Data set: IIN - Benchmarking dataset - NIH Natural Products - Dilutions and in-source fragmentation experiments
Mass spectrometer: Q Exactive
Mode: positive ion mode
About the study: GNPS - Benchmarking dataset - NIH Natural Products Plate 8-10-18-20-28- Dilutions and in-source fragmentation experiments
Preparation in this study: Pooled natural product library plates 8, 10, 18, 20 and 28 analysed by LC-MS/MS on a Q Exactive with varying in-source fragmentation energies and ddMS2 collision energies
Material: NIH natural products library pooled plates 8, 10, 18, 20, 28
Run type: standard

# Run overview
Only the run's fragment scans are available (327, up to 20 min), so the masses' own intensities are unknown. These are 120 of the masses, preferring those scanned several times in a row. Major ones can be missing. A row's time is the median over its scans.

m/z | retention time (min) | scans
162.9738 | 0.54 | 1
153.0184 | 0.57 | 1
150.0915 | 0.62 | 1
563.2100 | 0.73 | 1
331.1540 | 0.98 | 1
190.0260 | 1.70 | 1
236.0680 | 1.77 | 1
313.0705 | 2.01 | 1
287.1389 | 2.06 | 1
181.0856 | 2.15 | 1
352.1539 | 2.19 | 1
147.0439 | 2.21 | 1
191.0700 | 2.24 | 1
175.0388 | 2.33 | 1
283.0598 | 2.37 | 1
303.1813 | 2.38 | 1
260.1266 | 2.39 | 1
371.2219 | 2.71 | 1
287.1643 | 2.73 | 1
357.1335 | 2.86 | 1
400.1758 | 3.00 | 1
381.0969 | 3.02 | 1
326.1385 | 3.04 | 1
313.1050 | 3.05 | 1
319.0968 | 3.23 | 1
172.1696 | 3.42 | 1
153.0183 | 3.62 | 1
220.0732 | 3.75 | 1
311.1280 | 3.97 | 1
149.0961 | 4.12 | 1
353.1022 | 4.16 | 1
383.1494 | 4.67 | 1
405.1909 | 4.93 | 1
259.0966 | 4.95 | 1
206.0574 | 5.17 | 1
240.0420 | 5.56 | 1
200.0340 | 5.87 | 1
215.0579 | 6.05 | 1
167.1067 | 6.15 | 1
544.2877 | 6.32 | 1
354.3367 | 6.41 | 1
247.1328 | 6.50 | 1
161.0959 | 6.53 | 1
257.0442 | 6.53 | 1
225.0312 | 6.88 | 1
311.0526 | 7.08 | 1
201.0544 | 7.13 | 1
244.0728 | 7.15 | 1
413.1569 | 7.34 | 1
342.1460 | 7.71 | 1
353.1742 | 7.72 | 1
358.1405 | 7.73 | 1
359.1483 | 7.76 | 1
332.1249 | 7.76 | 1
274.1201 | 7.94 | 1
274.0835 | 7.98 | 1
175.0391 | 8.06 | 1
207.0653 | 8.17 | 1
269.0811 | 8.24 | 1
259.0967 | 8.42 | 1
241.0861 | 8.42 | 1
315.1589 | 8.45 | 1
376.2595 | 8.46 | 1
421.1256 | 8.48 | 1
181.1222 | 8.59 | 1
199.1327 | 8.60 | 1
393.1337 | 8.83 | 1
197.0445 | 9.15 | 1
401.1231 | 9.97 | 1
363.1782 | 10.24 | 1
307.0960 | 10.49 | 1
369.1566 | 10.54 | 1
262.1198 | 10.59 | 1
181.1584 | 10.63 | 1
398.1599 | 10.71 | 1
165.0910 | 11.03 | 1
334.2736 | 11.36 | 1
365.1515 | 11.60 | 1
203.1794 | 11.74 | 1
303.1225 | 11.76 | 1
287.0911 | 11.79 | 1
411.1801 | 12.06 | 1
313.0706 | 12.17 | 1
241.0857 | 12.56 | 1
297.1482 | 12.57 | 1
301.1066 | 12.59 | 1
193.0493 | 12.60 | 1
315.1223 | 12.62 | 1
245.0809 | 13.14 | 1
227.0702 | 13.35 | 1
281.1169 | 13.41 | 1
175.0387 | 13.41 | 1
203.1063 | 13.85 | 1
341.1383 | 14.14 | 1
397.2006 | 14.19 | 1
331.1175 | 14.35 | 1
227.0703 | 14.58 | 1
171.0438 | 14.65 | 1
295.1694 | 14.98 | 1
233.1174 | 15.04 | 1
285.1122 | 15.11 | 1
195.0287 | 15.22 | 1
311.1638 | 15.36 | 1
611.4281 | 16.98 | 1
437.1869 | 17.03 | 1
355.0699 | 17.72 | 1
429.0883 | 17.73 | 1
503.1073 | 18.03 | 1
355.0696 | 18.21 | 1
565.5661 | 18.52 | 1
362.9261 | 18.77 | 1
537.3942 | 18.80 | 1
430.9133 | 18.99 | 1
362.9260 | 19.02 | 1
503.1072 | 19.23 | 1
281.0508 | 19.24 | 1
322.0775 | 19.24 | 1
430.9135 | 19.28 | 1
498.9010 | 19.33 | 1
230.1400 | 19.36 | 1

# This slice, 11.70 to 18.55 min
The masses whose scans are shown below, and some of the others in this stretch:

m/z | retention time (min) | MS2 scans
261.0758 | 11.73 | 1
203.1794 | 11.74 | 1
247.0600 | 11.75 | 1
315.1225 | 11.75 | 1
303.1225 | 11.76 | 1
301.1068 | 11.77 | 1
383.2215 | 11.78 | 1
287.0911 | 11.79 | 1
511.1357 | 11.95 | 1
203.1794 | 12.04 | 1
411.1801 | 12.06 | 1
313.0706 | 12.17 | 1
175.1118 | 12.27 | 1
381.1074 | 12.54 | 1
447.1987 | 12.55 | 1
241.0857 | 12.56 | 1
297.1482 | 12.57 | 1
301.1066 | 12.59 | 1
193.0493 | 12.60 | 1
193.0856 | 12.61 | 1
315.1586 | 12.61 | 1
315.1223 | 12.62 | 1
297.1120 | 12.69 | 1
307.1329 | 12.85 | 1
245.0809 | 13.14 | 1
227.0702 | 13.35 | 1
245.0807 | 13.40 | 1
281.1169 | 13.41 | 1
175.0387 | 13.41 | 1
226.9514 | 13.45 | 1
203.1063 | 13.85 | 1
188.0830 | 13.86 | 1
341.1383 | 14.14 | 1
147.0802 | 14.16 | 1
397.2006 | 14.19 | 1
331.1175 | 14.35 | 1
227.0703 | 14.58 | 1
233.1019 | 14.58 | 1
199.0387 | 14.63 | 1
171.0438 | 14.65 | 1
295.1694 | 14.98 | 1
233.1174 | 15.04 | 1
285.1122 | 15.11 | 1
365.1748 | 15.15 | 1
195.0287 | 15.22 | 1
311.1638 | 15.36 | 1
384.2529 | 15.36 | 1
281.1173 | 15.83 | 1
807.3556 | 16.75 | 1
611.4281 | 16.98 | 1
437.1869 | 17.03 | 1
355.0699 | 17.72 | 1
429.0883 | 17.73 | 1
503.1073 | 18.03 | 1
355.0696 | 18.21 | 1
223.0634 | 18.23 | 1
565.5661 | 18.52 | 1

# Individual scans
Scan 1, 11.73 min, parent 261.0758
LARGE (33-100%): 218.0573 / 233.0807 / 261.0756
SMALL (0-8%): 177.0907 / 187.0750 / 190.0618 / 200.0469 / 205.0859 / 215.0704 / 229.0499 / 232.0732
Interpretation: Composition C14H13O5+; not identified further. Confidence 0.99.
Peaks: 187.0750 C12H11O2+ | 215.0704 C13H11O3+ | 218.0573 C12H10O4+• | 233.0807 C13H13O4+ | 261.0756 C14H13O5+ precursor

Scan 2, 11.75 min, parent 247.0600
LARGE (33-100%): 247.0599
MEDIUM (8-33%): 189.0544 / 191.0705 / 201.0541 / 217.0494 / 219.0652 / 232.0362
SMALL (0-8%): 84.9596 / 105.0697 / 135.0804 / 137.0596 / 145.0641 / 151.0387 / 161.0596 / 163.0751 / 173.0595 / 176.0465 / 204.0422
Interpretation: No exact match. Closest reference: Coniferyl aldehyde, COc1cc(C=CC=O)ccc1O ([M+H-H2O]+ 161.0597), shifted by +86.0004 (+C3H2O3). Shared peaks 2, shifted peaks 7. Ion formula C13H11O5+. The link is tentative.
Peaks: 161.0596 C10H9O2+ | 189.0544 C11H9O3+ | 191.0705 C11H11O3+ | 201.0541 C12H9O3+ | 204.0422 C11H8O4+• | 217.0494 C12H9O4+ | 219.0652 C12H11O4+ | 232.0362 C12H8O5+• | 247.0599 C13H11O5+ precursor

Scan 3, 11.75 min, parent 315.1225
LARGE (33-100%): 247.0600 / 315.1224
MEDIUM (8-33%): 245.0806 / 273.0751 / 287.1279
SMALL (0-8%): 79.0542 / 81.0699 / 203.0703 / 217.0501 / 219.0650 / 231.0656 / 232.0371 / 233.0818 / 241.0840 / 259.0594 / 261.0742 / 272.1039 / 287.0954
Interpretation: Composition C18H19O5+; not identified further. Confidence 1.00.
Peaks: 219.0650 C12H11O4+ | 231.0656 C13H11O4+ | 245.0806 C14H13O4+ | 247.0600 C13H11O5+ | 273.0751 C15H13O5+ | 287.1279 C17H19O4+ | 315.1224 C18H19O5+ precursor

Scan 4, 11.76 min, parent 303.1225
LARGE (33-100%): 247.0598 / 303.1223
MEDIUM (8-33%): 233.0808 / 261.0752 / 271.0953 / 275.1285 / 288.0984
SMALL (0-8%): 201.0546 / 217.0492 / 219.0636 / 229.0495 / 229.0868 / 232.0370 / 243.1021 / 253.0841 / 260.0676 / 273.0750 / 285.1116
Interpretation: Composition C17H19O5+; not identified further. Confidence 0.99.
Peaks: 201.0546 C12H9O3+ | 217.0492 C12H9O4+ | 229.0495 C13H9O4+ | 229.0868 C14H13O3+ | 233.0808 C13H13O4+ | 247.0598 C13H11O5+ | 261.0752 C14H13O5+ | 271.0953 C16H15O4+ | 273.0750 C15H13O5+ | 275.1285 C16H19O4+ | 285.1116 C17H17O4+ | 288.0984 C16H16O5+• | 303.1223 C17H19O5+ precursor

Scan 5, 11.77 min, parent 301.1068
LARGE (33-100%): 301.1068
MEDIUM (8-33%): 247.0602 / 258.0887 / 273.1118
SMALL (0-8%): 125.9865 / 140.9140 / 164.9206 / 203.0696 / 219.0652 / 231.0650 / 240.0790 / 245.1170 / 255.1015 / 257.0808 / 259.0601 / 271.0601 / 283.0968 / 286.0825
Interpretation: Composition C17H17O5+; not identified further. Confidence 1.00.
Peaks: 203.0696 C12H11O3+ | 219.0652 C12H11O4+ | 231.0650 C13H11O4+ | 245.1170 C15H17O3+ | 247.0602 C13H11O5+ | 255.1015 C16H15O3+ | 257.0808 C15H13O4+ | 258.0887 C15H14O4+• | 259.0601 C14H11O5+ | 271.0601 C15H11O5+ | 273.1118 C16H17O4+ | 283.0968 C17H15O4+ | 286.0825 C16H14O5+• | 301.1068 C17H17O5+ precursor

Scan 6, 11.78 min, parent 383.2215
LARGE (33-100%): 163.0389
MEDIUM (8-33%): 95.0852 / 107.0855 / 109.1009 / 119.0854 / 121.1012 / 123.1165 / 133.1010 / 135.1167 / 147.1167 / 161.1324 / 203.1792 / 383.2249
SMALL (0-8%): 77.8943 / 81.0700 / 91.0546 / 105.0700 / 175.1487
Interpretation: Putatively 7-[(6-hydroxy-5,5,8a-trimethyl-2-methylidene-3,4,4a,6,7,8-hexahydro-1H-naphthalen-1-yl)methoxy]chromen-2-one (C24H30O4, [M+H]+): c1cc(=O)oc2cc(OCC3C(=C)CCC4C(C)(C)C(O)CCC34C)ccc12. Belongs to Coumarins and derivatives.
Peaks: 81.0700 C6H9+ | 95.0852 C7H11+ | 107.0855 C8H11+ | 109.1009 C8H13+ | 119.0854 C9H11+ | 121.1012 C9H13+ | 123.1165 C9H15+ | 133.1010 C10H13+ | 135.1167 C10H15+ | 147.1167 C11H15+ | 161.1324 C12H17+ | 163.0389 C9H7O3+ | 203.1792 C15H23+ | 383.2249 C24H31O4+ precursor

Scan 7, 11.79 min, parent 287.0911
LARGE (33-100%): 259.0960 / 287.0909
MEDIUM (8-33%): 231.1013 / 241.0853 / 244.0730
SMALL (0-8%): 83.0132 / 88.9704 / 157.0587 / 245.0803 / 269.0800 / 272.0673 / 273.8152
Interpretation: Composition C16H15O5+; not identified further. Confidence 1.00.
Peaks: 83.0132 C4H3O2+ | 231.1013 C14H15O3+ | 241.0853 C15H13O3+ | 244.0730 C14H12O4+• | 245.0803 C14H13O4+ | 259.0960 C15H15O4+ | 269.0800 C16H13O4+ | 272.0673 C15H12O5+• | 287.0909 C16H15O5+ precursor

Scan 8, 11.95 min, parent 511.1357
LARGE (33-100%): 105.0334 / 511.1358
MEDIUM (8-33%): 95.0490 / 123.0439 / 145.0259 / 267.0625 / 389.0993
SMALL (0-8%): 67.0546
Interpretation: Ion C28H24NaO8+, likely [M+Na]+ of C28H24O8; structure open. Confidence 0.98. Likely class: Benzene and substituted derivatives.
Peaks: 95.0490 C6H7O+ | 105.0334 C7H5O+ | 123.0439 C7H7O2+ | 145.0259 C7H6NaO2+ | 267.0625 C14H12NaO4+ | 389.0993 C21H18NaO6+ | 511.1358 C28H24NaO8+ precursor
Chance of each structure for C28H24O8 [M+Na]+: O=C(OCC1=CC(OC(=O)c2ccccc2)C(O)C(OC(=O)c2ccccc2)C1O)c1ccccc1 0.23 | O=C(OCC1=CC(O)C(O)C(OC(=O)c2ccccc2)C1OC(=O)c1ccccc1)c1ccccc1 0.12 | O=C(OCC1=CC(OC(=O)c2ccccc2)C(OC(=O)c2ccccc2)C(O)C1O)c1ccccc1 0.09 | O=C(OCC(OC(=O)c1ccccc1)C1C(=O)CC(O)C1OC(=O)c1ccccc1)c1ccccc1 0.03 | other 0.53

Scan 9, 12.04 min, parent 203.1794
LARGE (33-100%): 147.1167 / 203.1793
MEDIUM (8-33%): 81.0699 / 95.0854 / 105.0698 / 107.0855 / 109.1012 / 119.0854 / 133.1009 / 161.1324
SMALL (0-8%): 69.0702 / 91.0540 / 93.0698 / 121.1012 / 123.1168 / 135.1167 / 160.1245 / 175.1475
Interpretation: Composition C15H23+; not identified further. Confidence 1.00.
Peaks: 69.0702 C5H9+ | 81.0699 C6H9+ | 91.0540 C7H7+ | 93.0698 C7H9+ | 95.0854 C7H11+ | 105.0698 C8H9+ | 107.0855 C8H11+ | 109.1012 C8H13+ | 119.0854 C9H11+ | 121.1012 C9H13+ | 123.1168 C9H15+ | 133.1009 C10H13+ | 135.1167 C10H15+ | 147.1167 C11H15+ | 161.1324 C12H17+ | 175.1475 C13H19+ | 203.1793 C15H23+ precursor

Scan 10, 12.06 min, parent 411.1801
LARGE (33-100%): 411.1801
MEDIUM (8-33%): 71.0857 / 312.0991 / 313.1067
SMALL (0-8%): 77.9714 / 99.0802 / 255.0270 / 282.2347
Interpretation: The ion is best explained as C24H27O6+.
Peaks: 71.0857 C5H11+ | 99.0802 C6H11O+ | 312.0991 C18H16O5+• | 313.1067 C18H17O5+ | 411.1801 C24H27O6+ precursor

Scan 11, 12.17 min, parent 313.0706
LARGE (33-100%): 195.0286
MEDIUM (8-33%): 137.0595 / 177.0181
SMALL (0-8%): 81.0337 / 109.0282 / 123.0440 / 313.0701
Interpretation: Composition C17H13O6+; not identified further. Confidence 0.99.
Peaks: 109.0282 C6H5O2+ | 123.0440 C7H7O2+ | 177.0181 C9H5O4+ | 195.0286 C9H7O5+ | 313.0701 C17H13O6+ precursor

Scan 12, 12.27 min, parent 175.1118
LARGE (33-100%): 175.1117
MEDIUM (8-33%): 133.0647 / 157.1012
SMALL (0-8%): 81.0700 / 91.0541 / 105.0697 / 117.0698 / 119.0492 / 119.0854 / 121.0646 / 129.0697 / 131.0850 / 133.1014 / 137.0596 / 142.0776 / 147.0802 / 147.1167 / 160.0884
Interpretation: Composition C12H15O+; not identified further. Confidence 1.00.
Peaks: 81.0700 C6H9+ | 91.0541 C7H7+ | 105.0697 C8H9+ | 117.0698 C9H9+ | 119.0492 C8H7O+ | 119.0854 C9H11+ | 121.0646 C8H9O+ | 133.0647 C9H9O+ | 147.1167 C11H15+ | 157.1012 C12H13+ | 175.1117 C12H15O+ precursor

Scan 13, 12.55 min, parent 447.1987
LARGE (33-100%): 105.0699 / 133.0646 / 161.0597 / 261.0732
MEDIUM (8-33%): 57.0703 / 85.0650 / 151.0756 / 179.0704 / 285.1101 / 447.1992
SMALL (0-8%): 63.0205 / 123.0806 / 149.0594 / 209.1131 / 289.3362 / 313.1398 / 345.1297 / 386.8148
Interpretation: [M+Na]+, C22H32O8, CC(=O)OC1CC2C(COC(=O)CC(C)C)=COC(OC(=O)CC(C)C)C2C12CO2, Didrovaltrate [level 2]. Belongs to Lipids and lipid-like molecules > Prenol lipids.
Peaks: 57.0703 C4H9+ | 85.0650 C5H9O+ | 105.0699 C8H9+ | 123.0806 C8H11O+ | 133.0646 C9H9O+ | 149.0594 C9H9O2+ | 151.0756 C9H11O2+ | 161.0597 C10H9O2+ | 179.0704 C10H11O3+ | 261.0732 C12H14NaO5+ | 285.1101 C15H18NaO4+ | 345.1297 C17H22NaO6+ | 447.1992 C22H32NaO8+ precursor

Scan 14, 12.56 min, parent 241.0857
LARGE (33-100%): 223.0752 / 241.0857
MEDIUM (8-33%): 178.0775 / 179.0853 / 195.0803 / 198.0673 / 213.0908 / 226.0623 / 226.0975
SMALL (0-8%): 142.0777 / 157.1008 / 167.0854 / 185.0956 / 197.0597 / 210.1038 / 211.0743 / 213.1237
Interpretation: Composition C15H13O3+; not identified further. Confidence 1.00.
Peaks: 178.0775 C14H10+• | 179.0853 C14H11+ | 185.0956 C13H13O+ | 195.0803 C14H11O+ | 198.0673 C13H10O2+• | 213.0908 C14H13O2+ | 223.0752 C15H11O2+ | 226.0623 C14H10O3+• | 241.0857 C15H13O3+ precursor

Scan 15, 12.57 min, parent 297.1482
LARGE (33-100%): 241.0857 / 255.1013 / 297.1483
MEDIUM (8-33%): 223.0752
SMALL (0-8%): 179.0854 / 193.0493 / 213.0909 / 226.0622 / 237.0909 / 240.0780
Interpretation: Composition C19H21O3+; not identified further. Confidence 1.00. Likely class: Coumarins and derivatives.
Peaks: 213.0909 C14H13O2+ | 223.0752 C15H11O2+ | 237.0909 C16H13O2+ | 241.0857 C15H13O3+ | 255.1013 C16H15O3+ | 297.1483 C19H21O3+ precursor

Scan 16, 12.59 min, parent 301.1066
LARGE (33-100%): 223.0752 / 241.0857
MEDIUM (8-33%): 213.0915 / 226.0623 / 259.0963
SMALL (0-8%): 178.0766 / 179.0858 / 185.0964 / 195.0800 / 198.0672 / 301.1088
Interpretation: Composition C17H17O5+; not identified further. Confidence 0.99.
Peaks: 179.0858 C14H11+ | 213.0915 C14H13O2+ | 223.0752 C15H11O2+ | 226.0623 C14H10O3+• | 241.0857 C15H13O3+ | 259.0963 C15H15O4+ | 301.1088 C17H17O5+ precursor

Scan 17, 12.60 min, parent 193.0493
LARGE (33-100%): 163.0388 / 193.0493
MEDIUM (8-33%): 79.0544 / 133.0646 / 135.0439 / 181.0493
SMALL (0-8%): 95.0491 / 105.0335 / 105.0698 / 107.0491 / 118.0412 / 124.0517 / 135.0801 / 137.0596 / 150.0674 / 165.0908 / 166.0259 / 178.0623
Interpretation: Composition C10H9O4+; not identified further. Confidence 1.00.
Peaks: 79.0544 C6H7+ | 95.0491 C6H7O+ | 105.0698 C8H9+ | 135.0439 C8H7O2+ | 137.0596 C8H9O2+ | 163.0388 C9H7O3+ | 193.0493 C10H9O4+ precursor

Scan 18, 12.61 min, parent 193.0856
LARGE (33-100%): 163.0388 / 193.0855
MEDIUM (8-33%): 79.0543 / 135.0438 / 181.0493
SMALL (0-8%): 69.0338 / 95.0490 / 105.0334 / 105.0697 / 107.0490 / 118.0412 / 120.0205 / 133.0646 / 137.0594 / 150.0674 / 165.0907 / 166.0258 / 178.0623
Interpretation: Composition C11H13O3+; not identified further. Confidence 1.00.
Peaks: 79.0543 C6H7+ | 95.0490 C6H7O+ | 105.0697 C8H9+ | 133.0646 C9H9O+ | 135.0438 C8H7O2+ | 137.0594 C8H9O2+ | 163.0388 C9H7O3+ | 193.0855 C11H13O3+ precursor

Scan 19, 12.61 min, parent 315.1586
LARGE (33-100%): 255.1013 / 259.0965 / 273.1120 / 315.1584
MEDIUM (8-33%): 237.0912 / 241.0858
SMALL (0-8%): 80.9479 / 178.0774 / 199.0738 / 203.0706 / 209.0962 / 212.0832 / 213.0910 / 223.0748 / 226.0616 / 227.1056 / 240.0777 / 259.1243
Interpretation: Ion C19H23O4+, likely [M+H]+ of C19H22O4; structure open. Confidence 0.99. Likely class: Coumarins and derivatives.
Peaks: 237.0912 C16H13O2+ | 241.0858 C15H13O3+ | 255.1013 C16H15O3+ | 259.0965 C15H15O4+ | 273.1120 C16H17O4+ | 315.1584 C19H23O4+ precursor
Chance of each structure for C19H22O4 [M+H]+: C=CC(C)(C)c1cc2cc3c(cc2oc1=O)OC(C(C)(C)O)C3 0.38 | other 0.62

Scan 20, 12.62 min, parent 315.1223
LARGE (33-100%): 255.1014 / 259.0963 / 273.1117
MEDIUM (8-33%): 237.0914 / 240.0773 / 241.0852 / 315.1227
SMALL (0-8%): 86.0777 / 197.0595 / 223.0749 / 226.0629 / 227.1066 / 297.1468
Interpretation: Composition C18H19O5+; not identified further. Confidence 1.00.
Peaks: 223.0749 C15H11O2+ | 237.0914 C16H13O2+ | 241.0852 C15H13O3+ | 255.1014 C16H15O3+ | 259.0963 C15H15O4+ | 273.1117 C16H17O4+ | 315.1227 C18H19O5+ precursor

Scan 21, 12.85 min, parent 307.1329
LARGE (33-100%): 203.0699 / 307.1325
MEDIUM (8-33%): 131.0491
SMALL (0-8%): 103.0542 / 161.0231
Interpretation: Putatively lonchocarpin (C20H18O3, [M+H]+): CC1(C)C=Cc2c(ccc(C(=O)C=Cc3ccccc3)c2O)O1. Class: Linear 1,3-diarylpropanoids.
Peaks: 103.0542 C8H7+ | 131.0491 C9H7O+ | 161.0231 C9H5O3+ | 203.0699 C12H11O3+ | 307.1325 C20H19O3+ precursor

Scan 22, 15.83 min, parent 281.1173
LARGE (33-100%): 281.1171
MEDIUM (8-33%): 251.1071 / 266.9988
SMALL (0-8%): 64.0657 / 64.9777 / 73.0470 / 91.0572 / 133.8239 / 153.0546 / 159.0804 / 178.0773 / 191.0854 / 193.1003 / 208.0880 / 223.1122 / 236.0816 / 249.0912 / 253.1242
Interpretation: Mass differences fit CH2O to 251.1071, CH4O to 249.0912.

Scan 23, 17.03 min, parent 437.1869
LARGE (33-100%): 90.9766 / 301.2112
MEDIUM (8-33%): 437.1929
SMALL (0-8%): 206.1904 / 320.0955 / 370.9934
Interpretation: Ranked ion formulas (unconfirmed): C18H34N2O6PS+, score 0.40.

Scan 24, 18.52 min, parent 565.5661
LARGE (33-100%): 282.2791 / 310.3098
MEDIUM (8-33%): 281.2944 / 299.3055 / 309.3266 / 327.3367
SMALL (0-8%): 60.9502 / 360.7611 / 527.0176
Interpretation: Likely N-[2-(hexadecanoylamino)ethyl]octadecanamide, CCCCCCCCCCCCCCCCCC(=O)NCCNC(=O)CCCCCCCCCCCCCCC or a close isomer (C36H72N2O2, [M+H]+). Confidence 0.73. Likely class: Fatty Acyls.
Peaks: 281.2944 C18H37N2+ | 282.2791 C18H36NO+ | 299.3055 C18H39N2O+ | 309.3266 C20H41N2+ | 310.3098 C20H40NO+ | 327.3367 C20H43N2O+

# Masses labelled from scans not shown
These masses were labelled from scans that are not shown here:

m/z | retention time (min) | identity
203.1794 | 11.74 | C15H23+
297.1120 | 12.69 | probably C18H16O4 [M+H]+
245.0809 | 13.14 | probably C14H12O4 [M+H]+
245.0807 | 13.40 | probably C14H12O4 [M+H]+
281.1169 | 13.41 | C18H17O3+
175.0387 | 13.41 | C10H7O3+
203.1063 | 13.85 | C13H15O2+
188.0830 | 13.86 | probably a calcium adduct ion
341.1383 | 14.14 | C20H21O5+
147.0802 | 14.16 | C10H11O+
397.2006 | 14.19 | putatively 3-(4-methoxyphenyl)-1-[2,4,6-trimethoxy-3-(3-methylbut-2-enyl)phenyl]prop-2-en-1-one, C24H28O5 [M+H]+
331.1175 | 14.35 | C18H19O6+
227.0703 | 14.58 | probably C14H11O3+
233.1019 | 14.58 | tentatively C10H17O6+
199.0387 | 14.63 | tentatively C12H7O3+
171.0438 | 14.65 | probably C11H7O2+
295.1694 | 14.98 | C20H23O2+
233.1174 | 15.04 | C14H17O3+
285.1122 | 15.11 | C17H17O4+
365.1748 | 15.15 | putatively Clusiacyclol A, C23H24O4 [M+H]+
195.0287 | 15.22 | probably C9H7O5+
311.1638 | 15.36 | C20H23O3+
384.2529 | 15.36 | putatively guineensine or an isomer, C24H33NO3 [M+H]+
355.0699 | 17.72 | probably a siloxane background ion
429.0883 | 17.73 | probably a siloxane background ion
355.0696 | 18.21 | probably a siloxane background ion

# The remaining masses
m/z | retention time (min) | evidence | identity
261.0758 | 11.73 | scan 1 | C14H13O5+
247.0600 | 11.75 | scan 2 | C13H11O5+
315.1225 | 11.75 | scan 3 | C18H19O5+
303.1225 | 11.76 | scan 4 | C17H19O5+
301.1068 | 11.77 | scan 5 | C17H17O5+
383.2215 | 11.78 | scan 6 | putatively 7-[(6-hydroxy-5,5,8a-trimethyl-2-methylidene-3,4,4a,6,7,8-hexahydro-1H-naphthalen-1-yl)methoxy]chromen-2-one, C24H30O4 [M+H]+
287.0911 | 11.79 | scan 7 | C16H15O5+
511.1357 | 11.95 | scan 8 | probably C28H24O8 [M+Na]+
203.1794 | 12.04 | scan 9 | C15H23+
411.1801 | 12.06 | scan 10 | C24H27O6+
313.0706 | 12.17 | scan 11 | C17H13O6+
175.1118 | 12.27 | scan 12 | C12H15O+
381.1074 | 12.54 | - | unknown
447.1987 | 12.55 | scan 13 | putatively Didrovaltrate, C22H32O8 [M+Na]+
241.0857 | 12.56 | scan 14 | C15H13O3+
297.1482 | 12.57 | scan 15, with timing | probably [M+H-H2O]+ of the molecule that gives 315.1586 (C19H22O4)
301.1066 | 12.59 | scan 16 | C17H17O5+
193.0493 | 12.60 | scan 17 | C10H9O4+
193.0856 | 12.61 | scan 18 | C11H13O3+
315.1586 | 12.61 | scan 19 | probably C19H22O4 [M+H]+
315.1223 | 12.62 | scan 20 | C18H19O5+
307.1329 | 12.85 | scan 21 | putatively lonchocarpin, C20H18O3 [M+H]+
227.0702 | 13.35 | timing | probably [M+H-H2O]+ of the molecule that gives 245.0807 (C14H12O4)
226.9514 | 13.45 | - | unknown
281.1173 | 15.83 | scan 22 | unknown
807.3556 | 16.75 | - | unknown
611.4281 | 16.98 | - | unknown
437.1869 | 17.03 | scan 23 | unknown
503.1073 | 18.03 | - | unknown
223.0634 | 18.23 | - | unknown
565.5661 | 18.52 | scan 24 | likely N-[2-(hexadecanoylamino)ethyl]octadecanamide or an isomer, C36H72N2O2 [M+H]+, usually a lab contaminant

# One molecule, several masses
- At 12.61 min, 2 masses probably come from one molecule, C19H22O4: 315.1586 [M+H]+ and 297.1482 [M+H-H2O]+.
- At 13.40 min, 2 masses probably come from one molecule, C14H12O4: 245.0807 [M+H]+ and 227.0702 [M+H-H2O]+.